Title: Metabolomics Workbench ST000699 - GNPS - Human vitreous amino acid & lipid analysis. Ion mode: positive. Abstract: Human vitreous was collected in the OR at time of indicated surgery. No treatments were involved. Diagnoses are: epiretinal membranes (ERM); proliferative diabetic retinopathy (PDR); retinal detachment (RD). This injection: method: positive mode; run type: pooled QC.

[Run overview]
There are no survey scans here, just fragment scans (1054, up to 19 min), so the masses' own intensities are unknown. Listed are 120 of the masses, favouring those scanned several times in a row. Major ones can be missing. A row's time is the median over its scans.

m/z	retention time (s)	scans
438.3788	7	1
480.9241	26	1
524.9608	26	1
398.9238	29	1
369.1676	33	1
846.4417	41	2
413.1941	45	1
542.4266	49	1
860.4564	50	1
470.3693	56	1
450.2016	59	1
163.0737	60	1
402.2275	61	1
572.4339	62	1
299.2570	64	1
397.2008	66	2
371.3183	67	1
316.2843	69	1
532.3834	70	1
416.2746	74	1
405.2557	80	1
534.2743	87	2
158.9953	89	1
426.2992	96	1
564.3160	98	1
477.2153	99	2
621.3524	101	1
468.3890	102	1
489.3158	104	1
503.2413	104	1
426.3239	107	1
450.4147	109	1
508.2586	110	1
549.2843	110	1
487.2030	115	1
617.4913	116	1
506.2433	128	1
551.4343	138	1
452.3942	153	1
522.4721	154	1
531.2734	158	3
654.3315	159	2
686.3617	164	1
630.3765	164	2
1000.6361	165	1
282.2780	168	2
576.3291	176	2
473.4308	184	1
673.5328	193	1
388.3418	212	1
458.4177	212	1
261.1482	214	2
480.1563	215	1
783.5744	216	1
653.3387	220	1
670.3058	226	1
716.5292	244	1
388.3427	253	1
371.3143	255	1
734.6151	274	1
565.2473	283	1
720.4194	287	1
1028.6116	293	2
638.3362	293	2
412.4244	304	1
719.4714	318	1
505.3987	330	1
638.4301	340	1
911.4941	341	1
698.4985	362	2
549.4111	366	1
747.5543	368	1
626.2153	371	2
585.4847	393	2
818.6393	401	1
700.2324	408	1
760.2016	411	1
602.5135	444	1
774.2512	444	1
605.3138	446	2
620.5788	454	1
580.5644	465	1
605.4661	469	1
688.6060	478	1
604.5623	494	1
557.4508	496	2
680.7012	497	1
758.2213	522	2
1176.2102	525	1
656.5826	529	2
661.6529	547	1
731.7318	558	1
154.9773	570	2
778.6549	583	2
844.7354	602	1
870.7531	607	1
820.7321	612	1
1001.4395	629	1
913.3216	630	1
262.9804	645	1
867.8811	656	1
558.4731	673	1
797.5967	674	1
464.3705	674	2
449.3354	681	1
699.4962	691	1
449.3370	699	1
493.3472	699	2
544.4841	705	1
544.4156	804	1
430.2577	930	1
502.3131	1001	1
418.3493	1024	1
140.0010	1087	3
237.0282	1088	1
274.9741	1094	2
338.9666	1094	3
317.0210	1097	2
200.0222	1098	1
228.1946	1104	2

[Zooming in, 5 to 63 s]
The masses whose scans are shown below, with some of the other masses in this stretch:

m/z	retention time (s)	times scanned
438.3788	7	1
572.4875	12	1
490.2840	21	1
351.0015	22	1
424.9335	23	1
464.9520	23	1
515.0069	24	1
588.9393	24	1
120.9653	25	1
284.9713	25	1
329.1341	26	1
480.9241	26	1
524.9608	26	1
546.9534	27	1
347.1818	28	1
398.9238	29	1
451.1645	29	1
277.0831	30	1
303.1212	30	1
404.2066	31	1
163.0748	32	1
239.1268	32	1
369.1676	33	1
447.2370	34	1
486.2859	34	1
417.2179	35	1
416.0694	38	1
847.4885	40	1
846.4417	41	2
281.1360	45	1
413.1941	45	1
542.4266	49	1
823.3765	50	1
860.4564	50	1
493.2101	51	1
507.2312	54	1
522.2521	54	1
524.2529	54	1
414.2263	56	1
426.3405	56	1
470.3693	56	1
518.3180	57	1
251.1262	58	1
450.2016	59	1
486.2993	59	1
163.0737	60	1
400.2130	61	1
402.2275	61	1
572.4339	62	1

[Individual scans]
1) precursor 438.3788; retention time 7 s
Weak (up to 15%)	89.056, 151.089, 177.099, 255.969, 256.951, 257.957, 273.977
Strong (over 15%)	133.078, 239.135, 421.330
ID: Composition C23H52NO6+; not identified further. This scan alone may not settle the call.

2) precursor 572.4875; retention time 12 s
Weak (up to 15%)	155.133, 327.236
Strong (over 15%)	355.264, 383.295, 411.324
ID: Composition C33H66NO6+; not identified further. This scan alone may not settle the call. Much of the strong signal is not assigned to this ion.

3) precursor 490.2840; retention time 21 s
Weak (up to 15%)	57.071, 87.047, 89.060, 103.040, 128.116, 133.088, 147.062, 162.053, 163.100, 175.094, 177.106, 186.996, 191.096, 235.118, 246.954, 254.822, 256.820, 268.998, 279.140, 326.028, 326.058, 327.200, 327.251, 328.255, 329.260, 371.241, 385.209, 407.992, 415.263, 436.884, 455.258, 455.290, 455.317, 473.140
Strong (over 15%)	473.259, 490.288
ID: Mass differences fit NH3 to 473.259. Fragments with one fitting formula: 89.060 C4H9O2+. No confident formula. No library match.

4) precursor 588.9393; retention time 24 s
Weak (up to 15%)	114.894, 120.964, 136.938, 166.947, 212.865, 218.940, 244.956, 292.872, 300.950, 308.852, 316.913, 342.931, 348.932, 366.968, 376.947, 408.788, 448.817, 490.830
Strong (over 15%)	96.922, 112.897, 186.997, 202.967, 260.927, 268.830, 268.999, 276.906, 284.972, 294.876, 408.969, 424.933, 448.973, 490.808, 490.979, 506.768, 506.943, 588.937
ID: Likely inorganic or metal-containing ion.

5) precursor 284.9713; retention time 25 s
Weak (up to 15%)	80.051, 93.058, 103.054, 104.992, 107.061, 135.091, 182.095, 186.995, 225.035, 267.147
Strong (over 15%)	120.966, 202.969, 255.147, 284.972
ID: Reads as salt cluster ion (C6H9O6Na3K+).

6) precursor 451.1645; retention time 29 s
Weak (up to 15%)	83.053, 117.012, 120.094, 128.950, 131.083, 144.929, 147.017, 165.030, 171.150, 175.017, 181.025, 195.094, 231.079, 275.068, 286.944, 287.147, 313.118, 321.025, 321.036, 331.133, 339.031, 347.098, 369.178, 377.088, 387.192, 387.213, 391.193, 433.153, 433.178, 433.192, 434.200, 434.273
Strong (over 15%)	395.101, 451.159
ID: Mass differences fit H2O to 433.153, C4H8 to 395.101. Candidate ion formulas, none certain: C21H28N2O7P+ 0.13. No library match.

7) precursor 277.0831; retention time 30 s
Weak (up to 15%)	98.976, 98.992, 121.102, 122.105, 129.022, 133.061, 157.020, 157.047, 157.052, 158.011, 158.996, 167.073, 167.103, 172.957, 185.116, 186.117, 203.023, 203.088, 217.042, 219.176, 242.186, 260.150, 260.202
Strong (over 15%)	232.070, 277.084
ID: Composition C13H18KO4+; not identified further. Another ion of the same compound would help confirm this.

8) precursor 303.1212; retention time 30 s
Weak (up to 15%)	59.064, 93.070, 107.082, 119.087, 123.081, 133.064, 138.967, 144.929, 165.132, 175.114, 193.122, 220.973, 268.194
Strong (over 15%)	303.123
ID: Tentative composition C15H20NaO5+. Another ion of the same compound would help confirm this.
Peak formulas, by exact mass:
  93.070 C7H9+
  119.087 C9H11+ (loss of C6H9NaO5)
  123.081 C8H11O+ (loss of C7H9NaO4)
  133.064 C9H9O+ (loss of C6H11NaO4)
  193.122 C12H17O2+ (loss of C3H3NaO3)
  303.123 C15H20NaO5+ precursor

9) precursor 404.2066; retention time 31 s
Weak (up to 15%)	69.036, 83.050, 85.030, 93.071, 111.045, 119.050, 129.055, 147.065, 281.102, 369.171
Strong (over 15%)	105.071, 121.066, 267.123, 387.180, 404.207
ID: Likely formula C22H26O6 ([M+NH4]+, ion C22H30NO6+).
Peak formulas, by exact mass:
  93.071 C7H9+
  111.045 C6H7O2+
  121.066 C8H9O+
  129.055 C6H9O3+
  147.065 C6H11O4+
  267.123 C14H19O5+ (loss of C8H11NO)
  281.102 C14H17O6+ (loss of C8H13N)
  369.171 C22H25O5+ (loss of H2O + NH3)
  387.180 C22H27O6+ (loss of NH3)
  404.207 C22H30NO6+ precursor
Candidates for C22H26O6 [M+NH4]+, with the chance of each:
  Cc1ccc(C2OC3COC(c4ccc(C)cc4)OC3C(C(O)CO)O2)cc1: 0.47
  Cc1cccc(C2OC3COC(c4cccc(C)c4)OC3C(C(O)CO)O2)c1: 0.06
  Cc1ccccc1C1OC2COC(c3ccccc3C)OC2C(C(O)CO)O1: 0.05
  Cc1ccc(C2OCC(C3OC(c4ccc(C)cc4)OC3C(O)CO)O2)cc1: 0.04
  not listed: 0.38

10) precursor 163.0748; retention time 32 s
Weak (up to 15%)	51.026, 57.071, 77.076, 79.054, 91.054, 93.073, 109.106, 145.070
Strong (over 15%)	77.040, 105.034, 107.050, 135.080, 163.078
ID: Mass differences fit CO to 135.080. Candidate ion formulas, none certain: C10H11O2+ 0.92. Under C10H11O2+: peaks explained: 135.080 C9H11O+, 107.050 C7H7O+, 105.034 C7H5O+, 91.054 C7H7+, 79.054 C6H7+, 77.040 C6H5+. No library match.

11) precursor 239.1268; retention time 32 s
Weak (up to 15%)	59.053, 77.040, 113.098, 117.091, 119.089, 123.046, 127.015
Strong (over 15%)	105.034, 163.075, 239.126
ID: Likely formula C13H18O4 ([M+H]+, ion C13H19O4+). Likely class: Benzene and substituted derivatives.
Peak formulas, by exact mass:
  77.040 C6H5+ (loss of C7H14O4)
  105.034 C7H5O+ (loss of C6H14O3)
  163.075 C10H11O2+ (loss of C3H8O2)
  239.126 C13H19O4+ precursor

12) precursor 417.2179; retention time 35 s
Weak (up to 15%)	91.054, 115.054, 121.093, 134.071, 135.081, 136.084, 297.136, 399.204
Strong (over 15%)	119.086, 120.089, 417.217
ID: Fragments with one fitting formula: 119.086 C9H11+. Candidate ion formulas, none certain: C26H29N2O3+ 0.39. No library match.

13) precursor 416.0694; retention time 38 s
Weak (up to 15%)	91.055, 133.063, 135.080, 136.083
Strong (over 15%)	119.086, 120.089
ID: Fragments with one fitting formula: 119.086 C9H11+. Candidate ion formulas, none certain: C22H14N3O4S+ 0.18. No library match.

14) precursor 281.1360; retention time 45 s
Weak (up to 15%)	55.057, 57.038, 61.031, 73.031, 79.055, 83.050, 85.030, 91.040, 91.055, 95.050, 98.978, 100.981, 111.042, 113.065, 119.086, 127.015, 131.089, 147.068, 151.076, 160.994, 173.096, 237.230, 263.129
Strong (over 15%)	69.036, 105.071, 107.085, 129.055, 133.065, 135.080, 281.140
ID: Composition C15H21O5+; not identified further.
Peak formulas, by exact mass:
  83.050 C5H7O+ (loss of C10H14O4)
  91.040 C3H7O3+ (loss of C12H14O2)
  91.055 C7H7+ (loss of C8H14O5)
  105.071 C8H9+ (loss of C7H12O5)
  107.085 C8H11+ (loss of C7H10O5)
  119.086 C9H11+ (loss of C6H10O5)
  129.055 C6H9O3+ (loss of C9H12O2)
  133.065 C9H9O+ (loss of C6H12O4)
  135.080 C9H11O+ (loss of C6H10O4)
  263.129 C15H19O4+ (loss of H2O)
  281.140 C15H21O5+ precursor

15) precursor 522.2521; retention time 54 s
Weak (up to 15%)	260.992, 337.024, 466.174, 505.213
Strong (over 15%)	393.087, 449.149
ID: Candidate ion formulas, none certain: C27H40NO7S+ 0.18. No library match.

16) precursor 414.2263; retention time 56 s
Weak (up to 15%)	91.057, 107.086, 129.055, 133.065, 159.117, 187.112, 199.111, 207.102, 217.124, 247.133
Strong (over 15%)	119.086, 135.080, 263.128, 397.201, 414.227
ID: Composition C24H32NO5+; not identified further.
Peak formulas, by exact mass:
  107.086 C8H11+
  119.086 C9H11+
  129.055 C6H9O3+
  133.065 C9H9O+
  135.080 C9H11O+
  207.102 C12H15O3+
  217.124 C14H17O2+ (loss of C10H15NO3)
  247.133 C15H19O3+ (loss of C9H13NO2)
  263.128 C15H19O4+ (loss of C9H13NO)
  397.201 C24H29O5+ (loss of NH3)
  414.227 C24H32NO5+ precursor

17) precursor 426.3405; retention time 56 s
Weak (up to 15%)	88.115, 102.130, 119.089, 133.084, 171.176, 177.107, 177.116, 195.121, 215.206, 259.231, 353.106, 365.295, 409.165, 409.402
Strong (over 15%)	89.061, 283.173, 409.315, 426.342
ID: Likely formula C21H44O7 ([M+NH4]+, ion C21H48NO7+). Likely class: Organooxygen compounds.
Peak formulas, by exact mass:
  89.061 C4H9O2+
  195.121 C8H19O5+
  409.315 C21H45O7+ (loss of NH3)
  426.342 C21H48NO7+ precursor
Candidates for C21H44O7 [M+NH4]+, with the chance of each:
  CCCCCCCCCOCCOCCOCCOCCOCCOCCO: 0.45
  not listed: 0.55

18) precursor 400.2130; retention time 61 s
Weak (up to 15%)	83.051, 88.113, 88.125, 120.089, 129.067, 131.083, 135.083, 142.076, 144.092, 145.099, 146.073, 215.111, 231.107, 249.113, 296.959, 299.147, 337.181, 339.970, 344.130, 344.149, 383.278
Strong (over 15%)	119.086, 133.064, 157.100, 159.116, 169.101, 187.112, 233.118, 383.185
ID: Likely formula C23H26O5 ([M+NH4]+, ion C23H30NO5+).
Peak formulas, by exact mass:
  119.086 C9H11+
  133.064 C9H9O+
  157.100 C12H13+
  159.116 C12H15+
  169.101 C13H13+
  187.112 C13H15O+
  233.118 C14H17O3+ (loss of C9H13NO2)
  249.113 C14H17O4+ (loss of C9H13NO)
  337.181 C22H25O3+ (loss of CH5NO2)
  344.149 C19H22NO5+ (loss of C4H8)
  383.185 C23H27O5+ (loss of NH3)

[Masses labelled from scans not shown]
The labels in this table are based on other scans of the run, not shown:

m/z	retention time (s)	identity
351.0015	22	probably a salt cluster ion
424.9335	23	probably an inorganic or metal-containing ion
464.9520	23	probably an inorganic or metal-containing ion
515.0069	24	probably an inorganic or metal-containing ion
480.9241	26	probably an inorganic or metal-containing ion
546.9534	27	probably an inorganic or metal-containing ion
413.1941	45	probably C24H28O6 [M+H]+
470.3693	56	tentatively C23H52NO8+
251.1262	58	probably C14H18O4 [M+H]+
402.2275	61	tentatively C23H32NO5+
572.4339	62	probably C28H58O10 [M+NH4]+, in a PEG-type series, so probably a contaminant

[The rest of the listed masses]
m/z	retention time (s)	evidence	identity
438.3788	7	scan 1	probably C23H52NO6+
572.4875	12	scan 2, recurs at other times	probably C33H66NO6+ (the spectrum may be mixed) (perhaps background, or a peak's tail)
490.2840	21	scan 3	no label
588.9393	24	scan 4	probably an inorganic or metal-containing ion
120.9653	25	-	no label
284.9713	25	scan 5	probably a salt cluster ion
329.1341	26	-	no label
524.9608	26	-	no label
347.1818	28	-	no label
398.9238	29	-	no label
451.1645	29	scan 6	no label
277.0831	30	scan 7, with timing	probably [M+K]+ of the molecule that gives 239.1268 (C13H18O4)
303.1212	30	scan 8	tentatively C15H20NaO5+
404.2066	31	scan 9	probably C22H26O6 [M+NH4]+
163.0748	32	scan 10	no label
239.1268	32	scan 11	probably C13H18O4 [M+H]+
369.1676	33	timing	probably [M+H-H2O]+ of the molecule that gives 404.2066 (C22H26O6)
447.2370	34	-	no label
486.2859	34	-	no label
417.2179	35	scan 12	no label
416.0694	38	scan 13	no label
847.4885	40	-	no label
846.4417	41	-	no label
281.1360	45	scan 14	C15H21O5+
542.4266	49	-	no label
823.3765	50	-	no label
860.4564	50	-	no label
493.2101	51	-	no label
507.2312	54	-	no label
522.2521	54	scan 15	no label
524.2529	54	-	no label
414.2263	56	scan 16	C24H32NO5+
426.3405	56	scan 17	probably C21H44O7 [M+NH4]+
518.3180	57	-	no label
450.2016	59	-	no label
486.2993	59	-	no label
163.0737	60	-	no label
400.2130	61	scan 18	probably C23H26O5 [M+NH4]+

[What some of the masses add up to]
- At 31 s, 2 masses probably come from one molecule, C22H26O6: 404.2066 [M+NH4]+ and 369.1676 [M+H-H2O]+.
- At 32 s, 2 masses probably come from one molecule, C13H18O4: 239.1268 [M+H]+ and 277.0831 [M+K]+.